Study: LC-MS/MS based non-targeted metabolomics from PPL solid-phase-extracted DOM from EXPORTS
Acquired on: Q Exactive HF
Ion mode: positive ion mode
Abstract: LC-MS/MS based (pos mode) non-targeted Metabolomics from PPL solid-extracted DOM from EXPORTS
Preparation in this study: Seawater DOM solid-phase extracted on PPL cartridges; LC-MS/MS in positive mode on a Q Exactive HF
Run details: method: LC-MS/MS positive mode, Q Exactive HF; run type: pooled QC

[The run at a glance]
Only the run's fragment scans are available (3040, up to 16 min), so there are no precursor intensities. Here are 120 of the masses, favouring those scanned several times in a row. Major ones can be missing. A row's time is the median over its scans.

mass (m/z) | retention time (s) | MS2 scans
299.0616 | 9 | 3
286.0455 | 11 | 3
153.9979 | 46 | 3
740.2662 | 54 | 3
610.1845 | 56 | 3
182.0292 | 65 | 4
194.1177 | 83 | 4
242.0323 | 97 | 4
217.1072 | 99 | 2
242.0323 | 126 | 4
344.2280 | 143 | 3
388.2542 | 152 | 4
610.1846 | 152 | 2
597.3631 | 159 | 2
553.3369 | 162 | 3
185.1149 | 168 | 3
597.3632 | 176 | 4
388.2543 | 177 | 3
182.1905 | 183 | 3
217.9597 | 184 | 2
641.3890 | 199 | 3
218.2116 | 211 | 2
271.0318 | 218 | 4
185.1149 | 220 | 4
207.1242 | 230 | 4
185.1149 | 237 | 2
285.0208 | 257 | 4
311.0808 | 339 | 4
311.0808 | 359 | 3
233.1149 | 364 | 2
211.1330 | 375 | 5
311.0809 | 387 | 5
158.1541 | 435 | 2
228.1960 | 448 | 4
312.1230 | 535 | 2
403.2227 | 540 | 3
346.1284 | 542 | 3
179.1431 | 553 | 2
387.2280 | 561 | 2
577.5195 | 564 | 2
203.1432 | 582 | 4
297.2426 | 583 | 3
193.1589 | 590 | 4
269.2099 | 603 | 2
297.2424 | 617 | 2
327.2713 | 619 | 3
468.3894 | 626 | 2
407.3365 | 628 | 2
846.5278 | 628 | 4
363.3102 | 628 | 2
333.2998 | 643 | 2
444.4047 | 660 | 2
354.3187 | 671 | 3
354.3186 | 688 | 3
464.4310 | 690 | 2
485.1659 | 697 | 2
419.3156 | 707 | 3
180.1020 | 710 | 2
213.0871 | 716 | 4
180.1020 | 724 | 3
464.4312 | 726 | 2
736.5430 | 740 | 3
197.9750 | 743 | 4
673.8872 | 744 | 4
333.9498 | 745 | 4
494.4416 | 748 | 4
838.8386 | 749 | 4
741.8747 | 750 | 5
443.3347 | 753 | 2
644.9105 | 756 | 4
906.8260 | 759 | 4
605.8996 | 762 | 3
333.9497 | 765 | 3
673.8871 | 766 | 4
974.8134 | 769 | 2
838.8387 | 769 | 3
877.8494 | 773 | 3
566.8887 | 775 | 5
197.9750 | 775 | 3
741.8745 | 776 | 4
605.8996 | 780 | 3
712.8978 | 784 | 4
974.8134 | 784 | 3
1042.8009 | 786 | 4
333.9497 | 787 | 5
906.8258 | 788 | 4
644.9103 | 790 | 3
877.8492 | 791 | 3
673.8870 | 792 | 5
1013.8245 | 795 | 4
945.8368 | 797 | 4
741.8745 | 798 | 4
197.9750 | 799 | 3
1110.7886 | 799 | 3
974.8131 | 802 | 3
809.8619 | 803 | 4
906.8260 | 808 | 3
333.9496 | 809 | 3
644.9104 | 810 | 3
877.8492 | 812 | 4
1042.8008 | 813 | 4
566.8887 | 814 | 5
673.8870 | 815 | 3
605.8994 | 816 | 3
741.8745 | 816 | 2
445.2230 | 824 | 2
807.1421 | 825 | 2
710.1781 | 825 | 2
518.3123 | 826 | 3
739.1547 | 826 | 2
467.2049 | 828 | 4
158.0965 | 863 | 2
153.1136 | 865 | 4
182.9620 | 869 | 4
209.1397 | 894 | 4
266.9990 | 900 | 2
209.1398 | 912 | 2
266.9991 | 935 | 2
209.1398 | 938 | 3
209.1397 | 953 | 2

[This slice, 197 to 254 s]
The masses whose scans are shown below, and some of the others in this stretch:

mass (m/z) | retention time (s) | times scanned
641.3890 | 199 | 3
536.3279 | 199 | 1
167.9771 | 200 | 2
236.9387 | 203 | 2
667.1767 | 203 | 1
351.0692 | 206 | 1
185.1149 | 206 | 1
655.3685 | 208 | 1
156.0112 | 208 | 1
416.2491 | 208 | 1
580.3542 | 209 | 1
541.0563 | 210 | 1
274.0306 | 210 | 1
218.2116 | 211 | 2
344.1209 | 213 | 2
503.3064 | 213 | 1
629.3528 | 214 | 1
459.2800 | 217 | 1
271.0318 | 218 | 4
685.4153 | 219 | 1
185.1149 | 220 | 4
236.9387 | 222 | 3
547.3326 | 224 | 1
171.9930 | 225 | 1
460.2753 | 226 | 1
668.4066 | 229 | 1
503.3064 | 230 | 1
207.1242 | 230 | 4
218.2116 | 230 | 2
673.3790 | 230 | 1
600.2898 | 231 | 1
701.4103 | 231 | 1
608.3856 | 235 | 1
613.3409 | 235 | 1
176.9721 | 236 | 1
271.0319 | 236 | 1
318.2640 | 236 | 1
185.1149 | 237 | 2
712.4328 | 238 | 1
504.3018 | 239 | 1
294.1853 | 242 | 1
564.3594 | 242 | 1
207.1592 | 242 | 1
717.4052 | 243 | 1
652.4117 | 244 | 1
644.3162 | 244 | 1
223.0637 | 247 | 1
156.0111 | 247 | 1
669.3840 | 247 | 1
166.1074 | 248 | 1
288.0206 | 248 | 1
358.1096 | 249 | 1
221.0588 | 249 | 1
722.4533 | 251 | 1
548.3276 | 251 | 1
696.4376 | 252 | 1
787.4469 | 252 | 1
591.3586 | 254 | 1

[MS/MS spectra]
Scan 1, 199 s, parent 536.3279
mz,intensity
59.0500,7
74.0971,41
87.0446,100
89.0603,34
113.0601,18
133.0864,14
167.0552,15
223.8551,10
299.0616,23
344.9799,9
Unknown.

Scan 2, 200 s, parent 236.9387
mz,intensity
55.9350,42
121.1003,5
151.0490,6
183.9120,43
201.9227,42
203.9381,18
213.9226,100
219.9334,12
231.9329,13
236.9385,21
Reads as inorganic or metal-containing ion.

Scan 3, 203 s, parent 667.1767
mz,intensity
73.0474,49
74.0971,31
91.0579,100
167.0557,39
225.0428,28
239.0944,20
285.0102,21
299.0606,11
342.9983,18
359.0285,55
Reads as siloxane background ion.

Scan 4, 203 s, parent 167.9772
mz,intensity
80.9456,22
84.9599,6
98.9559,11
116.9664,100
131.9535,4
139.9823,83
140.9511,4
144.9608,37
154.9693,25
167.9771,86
Reads as inorganic or metal-containing ion.

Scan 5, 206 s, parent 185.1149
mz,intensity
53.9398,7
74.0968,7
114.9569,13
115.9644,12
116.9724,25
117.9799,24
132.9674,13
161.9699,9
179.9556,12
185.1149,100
Reads as inorganic or metal-containing ion.

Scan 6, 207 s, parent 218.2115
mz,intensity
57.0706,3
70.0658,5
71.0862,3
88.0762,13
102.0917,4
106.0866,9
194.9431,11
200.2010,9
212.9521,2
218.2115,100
Likely formula C12H27NO2 ([M+H]+, ion C12H28NO2+).
Peak assignments:
  57.0706 = C4H9+
  70.0658 = C4H8N+
  71.0862 = C5H11+
  88.0762 = C4H10NO+
  102.0917 = C5H12NO+
  106.0866 = C4H12NO2+
  200.2010 = C12H26NO+ (loss of H2O)
  218.2115 = precursor

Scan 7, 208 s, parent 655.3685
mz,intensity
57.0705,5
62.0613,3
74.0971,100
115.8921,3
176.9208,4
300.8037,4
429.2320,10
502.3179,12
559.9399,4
Unknown.

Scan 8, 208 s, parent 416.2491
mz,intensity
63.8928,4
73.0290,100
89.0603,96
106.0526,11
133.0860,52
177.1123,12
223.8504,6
Likely formula C17H34O10 ([M+NH4]+, ion C17H38NO10+). Class: Carboxylic acids and derivatives.
Structure candidates for C17H34O10 [M+NH4]+, most likely first:
  21% O=COCCOCCOCCOCCOCCOCCOCCOCCO (in silico)
  79% something else
Peak assignments:
  73.0290 = C3H5O2+
  89.0603 = C4H9O2+
  133.0860 = C6H13O3+
  177.1123 = C8H17O4+

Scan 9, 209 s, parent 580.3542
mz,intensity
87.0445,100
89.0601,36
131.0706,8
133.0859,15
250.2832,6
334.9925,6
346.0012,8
Best ion formula, uncertain: C24H54NO14+. Class: Organooxygen compounds.
Structure candidates for C24H50O14 [M+NH4]+, most likely first:
  20% OCCOCCOCCOCCOCCOCCOCCOCCOCCOCCOCCOCCOO
  4% OCCOCCOCCOCCOCCOCCOOCCOCCOCCOCCOCCOCCO
  76% something else
Peak assignments:
  87.0445 = C4H7O2+
  89.0601 = C4H9O2+
  131.0706 = C6H11O3+
  133.0859 = C6H13O3+

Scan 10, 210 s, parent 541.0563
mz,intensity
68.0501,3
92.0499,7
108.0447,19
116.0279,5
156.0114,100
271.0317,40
No confident match or formula.

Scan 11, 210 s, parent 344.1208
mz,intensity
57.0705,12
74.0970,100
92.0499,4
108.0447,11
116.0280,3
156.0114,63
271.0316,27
Unassigned.

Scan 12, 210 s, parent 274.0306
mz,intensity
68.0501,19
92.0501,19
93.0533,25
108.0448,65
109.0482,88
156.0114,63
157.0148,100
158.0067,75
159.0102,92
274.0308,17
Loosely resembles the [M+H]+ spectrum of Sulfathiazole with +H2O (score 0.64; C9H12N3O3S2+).

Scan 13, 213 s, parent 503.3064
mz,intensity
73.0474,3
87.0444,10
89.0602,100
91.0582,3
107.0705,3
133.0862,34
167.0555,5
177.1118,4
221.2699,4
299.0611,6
[M+H]+ of C22H46O12. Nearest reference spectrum undecaethylene glycol, OCCOCCOCCOCCOCCOCCOCCOCCOCCOCCOCCO; the fit is partial, so an isomer is as likely.
Peak assignments:
  87.0444 = C4H7O2+
  89.0602 = C4H9O2+
  107.0705 = C4H11O3+
  133.0862 = C6H13O3+
  177.1118 = C8H17O4+

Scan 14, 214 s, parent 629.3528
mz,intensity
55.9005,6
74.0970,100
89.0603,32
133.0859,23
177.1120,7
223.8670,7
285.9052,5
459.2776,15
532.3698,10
No confident match or formula.

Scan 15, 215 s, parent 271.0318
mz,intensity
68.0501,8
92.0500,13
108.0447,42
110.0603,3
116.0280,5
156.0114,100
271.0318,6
[M+H]+, C9H10N4O2S2, n1nc(C)sc1NS(=O)(=O)c1ccc(N)cc1, sulfamethizole [level 2].
Peak assignments:
  68.0501 = C4H6N+
  92.0500 = C6H6N+ (piece *c1ccc(N)cc1)
  108.0447 = C6H6NO+
  110.0603 = C6H8NO+
  116.0280 = C3H6N3S+
  156.0114 = C6H6NO2S+ (piece *S(=O)(=O)c1ccc(N)cc1)
  271.0318 = precursor

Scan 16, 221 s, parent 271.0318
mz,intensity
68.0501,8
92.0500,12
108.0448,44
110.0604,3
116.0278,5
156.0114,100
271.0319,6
sulfamethizole, C9H10N4O2S2, [M+H]+, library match (level 2). SMILES Cc1nnc(NS(=O)(=O)c2ccc(N)cc2)s1.
Peak assignments:
  68.0501 = C4H6N+
  92.0500 = C6H6N+ (piece *c1ccc(N)cc1)
  108.0448 = C6H6NO+
  110.0604 = C6H8NO+
  116.0278 = C3H6N3S+
  156.0114 = C6H6NO2S+ (piece *S(=O)(=O)c1ccc(N)cc1)
  271.0319 = precursor

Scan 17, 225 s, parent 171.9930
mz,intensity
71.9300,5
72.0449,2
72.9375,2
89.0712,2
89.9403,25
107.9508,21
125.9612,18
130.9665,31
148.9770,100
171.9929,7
Reads as inorganic or metal-containing ion.

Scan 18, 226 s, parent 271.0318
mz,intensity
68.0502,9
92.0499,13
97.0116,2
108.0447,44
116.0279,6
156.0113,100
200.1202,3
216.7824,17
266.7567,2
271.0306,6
Best structure, with high confidence: sulfamethizole, Cc1nnc(NS(=O)(=O)c2ccc(N)cc2)s1 (C9H10N4O2S2, [M+H]+).
Structure candidates for C9H10N4O2S2 [M+H]+, most likely first:
  91% sulfamethizole, Cc1nnc(NS(=O)(=O)c2ccc(N)cc2)s1
  9% something else
Peak assignments:
  68.0502 = C4H6N+
  92.0499 = C6H6N+ (piece *c1ccc(N)cc1)
  108.0447 = C6H6NO+
  116.0279 = C3H6N3S+
  156.0113 = C6H6NO2S+ (piece *S(=O)(=O)c1ccc(N)cc1)
  271.0306 = precursor

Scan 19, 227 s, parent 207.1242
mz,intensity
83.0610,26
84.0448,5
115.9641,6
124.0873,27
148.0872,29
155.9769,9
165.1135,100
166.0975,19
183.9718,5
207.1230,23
The ion is C10H15N4O+.
Peak assignments:
  83.0610 = C4H7N2+
  84.0448 = C4H6NO+
  124.0873 = C6H10N3+ (loss of C4H5NO)
  148.0872 = C8H10N3+ (loss of C2H5NO)
  165.1135 = C8H13N4+ (loss of C2H2O)
  166.0975 = C8H12N3O+ (loss of C2H3N)
  207.1230 = precursor

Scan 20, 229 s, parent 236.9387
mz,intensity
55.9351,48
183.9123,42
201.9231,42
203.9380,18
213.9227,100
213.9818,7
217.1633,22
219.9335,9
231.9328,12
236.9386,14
Reads as inorganic or metal-containing ion.

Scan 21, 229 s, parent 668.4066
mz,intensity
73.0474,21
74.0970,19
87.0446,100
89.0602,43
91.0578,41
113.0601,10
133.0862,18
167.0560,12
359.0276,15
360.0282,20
No annotation.

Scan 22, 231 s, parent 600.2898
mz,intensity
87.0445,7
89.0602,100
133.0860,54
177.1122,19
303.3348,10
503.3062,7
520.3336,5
Tentatively O=S(=O)(O)OCCOCCOCCOCCOCCOCCOCCOCCOCCOCCOCCO (C22H46O15S, [M+NH4]+).
Structure candidates for C22H46O15S [M+NH4]+, most likely first:
  66% O=S(=O)(O)OCCOCCOCCOCCOCCOCCOCCOCCOCCOCCOCCO
  34% something else
Peak assignments:
  87.0445 = C4H7O2+
  89.0602 = C4H9O2+
  133.0860 = C6H13O3+
  177.1122 = C8H17O4+
  503.3062 = C22H47O12+ (loss of H3NO3S)

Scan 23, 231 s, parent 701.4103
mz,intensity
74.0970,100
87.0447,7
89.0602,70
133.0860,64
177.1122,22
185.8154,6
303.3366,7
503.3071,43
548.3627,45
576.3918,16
Unassigned.

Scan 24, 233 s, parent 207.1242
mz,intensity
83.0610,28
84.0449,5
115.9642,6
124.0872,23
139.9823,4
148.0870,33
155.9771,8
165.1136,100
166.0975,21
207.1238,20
The ion is C10H15N4O+.
Peak assignments:
  83.0610 = C4H7N2+
  84.0449 = C4H6NO+
  124.0872 = C6H10N3+ (loss of C4H5NO)
  148.0870 = C8H10N3+ (loss of C2H5NO)
  165.1136 = C8H13N4+ (loss of C2H2O)
  166.0975 = C8H12N3O+ (loss of C2H3N)
  207.1238 = precursor

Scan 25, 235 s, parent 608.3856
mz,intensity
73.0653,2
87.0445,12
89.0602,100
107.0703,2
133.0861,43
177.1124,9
Level 3: C26H54O14 | [M+NH4]+ | HO-PEG13-OH or isomer | OCCOCCOCCOCCOCCOCCOCCOCCOCCOCCOCCOCCOCCO.
Peak assignments:
  73.0653 = C4H9O+
  87.0445 = C4H7O2+
  89.0602 = C4H9O2+
  133.0861 = C6H13O3+
  177.1124 = C8H17O4+

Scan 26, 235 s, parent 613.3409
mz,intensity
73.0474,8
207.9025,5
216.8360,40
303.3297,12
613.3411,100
Comes out with scan 25, and together they fit one molecule, C26H54O14, as [M+NH4]+ there and [M+Na]+ here. So this ion is probably C26H54NaO14+.

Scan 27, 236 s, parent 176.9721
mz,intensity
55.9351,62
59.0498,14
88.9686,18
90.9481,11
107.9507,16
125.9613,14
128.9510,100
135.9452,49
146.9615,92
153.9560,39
Reads as inorganic or metal-containing ion.

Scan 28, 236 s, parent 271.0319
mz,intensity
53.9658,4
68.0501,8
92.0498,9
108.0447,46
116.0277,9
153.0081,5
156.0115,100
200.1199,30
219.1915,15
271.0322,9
Likely sulfamethizole, Cc1nnc(NS(=O)(=O)c2ccc(N)cc2)s1 (C9H10N4O2S2, [M+H]+). Class: Benzene and substituted derivatives.
Structure candidates for C9H10N4O2S2 [M+H]+, most likely first:
  90% sulfamethizole, Cc1nnc(NS(=O)(=O)c2ccc(N)cc2)s1
  10% something else
Peak assignments:
  68.0501 = C4H6N+
  92.0498 = C6H6N+ (piece *c1ccc(N)cc1)
  108.0447 = C6H6NO+
  116.0277 = C3H6N3S+
  156.0115 = C6H6NO2S+ (piece *S(=O)(=O)c1ccc(N)cc1)
  271.0322 = precursor

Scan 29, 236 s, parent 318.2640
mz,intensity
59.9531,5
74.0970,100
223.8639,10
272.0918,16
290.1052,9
Best ion formula, uncertain: C17H36NO4+.
Peak assignments:
  74.0970 = C4H12N+

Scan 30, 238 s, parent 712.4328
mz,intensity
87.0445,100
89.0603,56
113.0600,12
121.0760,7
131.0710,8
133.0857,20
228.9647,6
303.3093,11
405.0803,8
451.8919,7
Unassigned.

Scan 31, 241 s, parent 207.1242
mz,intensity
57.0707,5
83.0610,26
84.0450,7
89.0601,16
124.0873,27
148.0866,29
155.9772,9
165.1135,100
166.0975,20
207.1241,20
The ion is C10H15N4O+.
Peak assignments:
  57.0707 = C4H9+
  83.0610 = C4H7N2+
  84.0450 = C4H6NO+
  124.0873 = C6H10N3+ (loss of C4H5NO)
  148.0866 = C8H10N3+ (loss of C2H5NO)
  165.1135 = C8H13N4+ (loss of C2H2O)
  166.0975 = C8H12N3O+ (loss of C2H3N)
  207.1241 = precursor

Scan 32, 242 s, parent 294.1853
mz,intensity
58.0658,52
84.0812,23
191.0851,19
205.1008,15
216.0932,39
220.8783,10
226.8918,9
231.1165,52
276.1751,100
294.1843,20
Likely E-10-Hydroxyamitriptyline, CN(C)CCC=C1c2ccccc2CC(O)c2ccccc21 (C20H23NO, [M+H]+). Class: Dibenzocycloheptenes.
Structure candidates for C20H23NO [M+H]+, most likely first:
  71% E-10-Hydroxyamitriptyline, CN(C)CCC=C1c2ccccc2CC(O)c2ccccc21
  5% CN(C)CCCC1(O)c2ccccc2C=Cc2ccccc21
  24% something else
Peak assignments:
  58.0658 = C3H8N+ dimethyliminium
  84.0812 = C5H10N+
  191.0851 = C15H11+
  205.1008 = C16H13+ (loss of C4H11NO)
  216.0932 = C17H12+•
  276.1751 = C20H22N+ (loss of H2O)
  294.1843 = precursor

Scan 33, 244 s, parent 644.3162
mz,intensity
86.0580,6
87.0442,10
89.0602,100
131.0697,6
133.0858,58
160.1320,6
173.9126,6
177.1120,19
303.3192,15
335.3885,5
Tentatively O=S(=O)(O)OCCOCCOCCOCCOCCOCCOCCOCCOCCOCCOCCOCCO (C24H50O16S, [M+NH4]+). This scan alone may not settle the call.
Structure candidates for C24H50O16S [M+NH4]+, most likely first:
  58% O=S(=O)(O)OCCOCCOCCOCCOCCOCCOCCOCCOCCOCCOCCOCCO
  42% something else
Peak assignments:
  87.0442 = C4H7O2+
  89.0602 = C4H9O2+
  131.0697 = C6H11O3+
  133.0858 = C6H13O3+
  177.1120 = C8H17O4+

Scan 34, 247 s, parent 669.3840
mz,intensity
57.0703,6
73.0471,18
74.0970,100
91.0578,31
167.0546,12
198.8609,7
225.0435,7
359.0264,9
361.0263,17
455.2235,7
No confident match or formula.

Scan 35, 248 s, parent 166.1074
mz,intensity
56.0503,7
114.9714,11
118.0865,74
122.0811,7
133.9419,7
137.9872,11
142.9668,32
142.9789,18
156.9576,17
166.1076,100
The ion is C6H16NO4+.

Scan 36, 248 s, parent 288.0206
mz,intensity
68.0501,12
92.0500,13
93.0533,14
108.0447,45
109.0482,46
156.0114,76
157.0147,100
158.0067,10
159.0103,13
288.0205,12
The ion is C10H11ClN3O3S+.
Peak assignments:
  68.0501 = C4H6N+
  92.0500 = C6H6N+
  108.0447 = C6H6NO+
  156.0114 = C6H6NO2S+
  159.0103 = C4H5N3O2S+•
  288.0205 = precursor

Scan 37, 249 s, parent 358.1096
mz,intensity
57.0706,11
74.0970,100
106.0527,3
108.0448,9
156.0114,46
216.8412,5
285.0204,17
Unknown.

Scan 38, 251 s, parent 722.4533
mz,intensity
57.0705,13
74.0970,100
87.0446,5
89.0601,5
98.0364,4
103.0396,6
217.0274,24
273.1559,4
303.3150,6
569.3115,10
No confident match or formula.

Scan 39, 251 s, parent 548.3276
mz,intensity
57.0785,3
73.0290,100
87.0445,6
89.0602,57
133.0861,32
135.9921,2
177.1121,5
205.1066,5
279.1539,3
Likely formula C23H46O13 ([M+NH4]+, ion C23H50NO13+). Class: Carboxylic acids and derivatives.
Structure candidates for C23H46O13 [M+NH4]+, most likely first:
  20% O=COCCOCCOCCOCCOCCOCCOCCOCCOCCOCCOCCO (in silico)
  80% something else
Peak assignments:
  73.0290 = C3H5O2+
  87.0445 = C4H7O2+
  89.0602 = C4H9O2+
  133.0861 = C6H13O3+
  177.1121 = C8H17O4+

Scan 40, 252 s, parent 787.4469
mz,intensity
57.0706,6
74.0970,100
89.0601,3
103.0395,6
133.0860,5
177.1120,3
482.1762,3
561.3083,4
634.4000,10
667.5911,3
No confident match or formula.

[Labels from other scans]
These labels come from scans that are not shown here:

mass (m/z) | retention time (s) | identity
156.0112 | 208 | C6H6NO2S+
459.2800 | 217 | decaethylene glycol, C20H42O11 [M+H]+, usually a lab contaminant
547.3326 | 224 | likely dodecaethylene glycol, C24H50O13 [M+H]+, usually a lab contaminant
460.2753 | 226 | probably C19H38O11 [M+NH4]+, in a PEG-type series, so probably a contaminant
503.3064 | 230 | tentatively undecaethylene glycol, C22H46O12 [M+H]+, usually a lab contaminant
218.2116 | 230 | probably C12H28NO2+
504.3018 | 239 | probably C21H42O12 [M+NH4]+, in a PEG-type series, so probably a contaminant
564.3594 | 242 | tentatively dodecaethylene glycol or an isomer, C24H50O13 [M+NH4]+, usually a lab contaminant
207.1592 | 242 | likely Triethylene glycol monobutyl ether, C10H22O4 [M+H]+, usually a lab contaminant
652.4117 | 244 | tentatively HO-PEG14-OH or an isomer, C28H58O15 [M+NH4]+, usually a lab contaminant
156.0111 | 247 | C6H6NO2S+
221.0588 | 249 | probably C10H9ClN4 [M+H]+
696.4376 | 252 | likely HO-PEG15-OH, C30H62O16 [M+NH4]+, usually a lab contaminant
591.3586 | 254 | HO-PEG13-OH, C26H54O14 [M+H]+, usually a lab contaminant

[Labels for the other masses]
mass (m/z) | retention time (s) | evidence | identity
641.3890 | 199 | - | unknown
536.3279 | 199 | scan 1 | unknown
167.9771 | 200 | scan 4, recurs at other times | probably an inorganic or metal-containing ion (perhaps background, or a peak's tail)
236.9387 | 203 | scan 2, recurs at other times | probably an inorganic or metal-containing ion (perhaps background, or a peak's tail)
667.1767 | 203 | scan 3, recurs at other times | probably a siloxane background ion (perhaps background, or a peak's tail)
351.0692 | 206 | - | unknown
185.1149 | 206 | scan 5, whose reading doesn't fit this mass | unknown
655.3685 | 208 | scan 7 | unknown
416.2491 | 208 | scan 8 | probably C17H34O10 [M+NH4]+, in a PEG-type series, so probably a contaminant
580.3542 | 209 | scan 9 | tentatively C24H54NO14+
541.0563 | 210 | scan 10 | unknown
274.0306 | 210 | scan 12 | unknown
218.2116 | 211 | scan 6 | probably C12H27NO2 [M+H]+
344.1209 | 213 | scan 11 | unknown
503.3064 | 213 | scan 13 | tentatively undecaethylene glycol or an isomer, C22H46O12 [M+H]+, usually a lab contaminant
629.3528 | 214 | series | probably a PEG-type polymer or detergent, one of a series with steps of C2H4O
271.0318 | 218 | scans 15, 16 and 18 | putatively sulfamethizole, C9H10N4O2S2 [M+H]+, often an added standard
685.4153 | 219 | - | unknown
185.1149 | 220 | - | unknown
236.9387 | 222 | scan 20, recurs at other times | probably an inorganic or metal-containing ion (perhaps background, or a peak's tail)
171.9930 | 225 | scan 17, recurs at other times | probably an inorganic or metal-containing ion (perhaps background, or a peak's tail)
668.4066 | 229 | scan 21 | unknown
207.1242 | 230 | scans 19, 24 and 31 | C10H15N4O+
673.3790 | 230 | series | probably a PEG-type polymer or detergent, one of a series with steps of C2H4O
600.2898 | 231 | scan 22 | tentatively O=S(=O)(O)OCCOCCOCCOCCOCCOCCOCCOCCOCCOCCOCCO, C22H46O15S [M+NH4]+, usually a lab contaminant
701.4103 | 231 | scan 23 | unknown
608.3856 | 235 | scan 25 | tentatively HO-PEG13-OH or an isomer, C26H54O14 [M+NH4]+, usually a lab contaminant
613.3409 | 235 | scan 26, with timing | probably [M+Na]+ of the molecule that gives 608.3856 (tentatively HO-PEG13-OH or an isomer), usually a lab contaminant
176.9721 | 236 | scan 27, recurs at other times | probably an inorganic or metal-containing ion (perhaps background, or a peak's tail)
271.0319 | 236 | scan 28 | likely sulfamethizole, C9H10N4O2S2 [M+H]+, often an added standard
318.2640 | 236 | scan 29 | tentatively C17H36NO4+
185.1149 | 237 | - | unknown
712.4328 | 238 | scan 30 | unknown
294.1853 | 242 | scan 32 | likely E-10-Hydroxyamitriptyline, C20H23NO [M+H]+
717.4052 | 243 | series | probably a PEG-type polymer or detergent, one of a series with steps of C2H4O
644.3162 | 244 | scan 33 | tentatively O=S(=O)(O)OCCOCCOCCOCCOCCOCCOCCOCCOCCOCCOCCOCCO, C24H50O16S [M+NH4]+, usually a lab contaminant
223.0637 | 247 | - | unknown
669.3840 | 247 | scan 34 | unknown
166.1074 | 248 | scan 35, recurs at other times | probably C6H16NO4+ (perhaps background, or a peak's tail)
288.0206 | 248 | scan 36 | C10H11ClN3O3S+
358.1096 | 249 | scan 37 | unknown
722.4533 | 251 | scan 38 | unknown
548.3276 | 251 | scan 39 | probably C23H46O13 [M+NH4]+, in a PEG-type series, so probably a contaminant
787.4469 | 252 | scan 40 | unknown

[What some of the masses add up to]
- At 235 s, 2 masses probably come from one molecule, tentatively HO-PEG13-OH or an isomer (C26H54O14), usually a lab contaminant: 608.3856 [M+NH4]+ and 613.3409 [M+Na]+.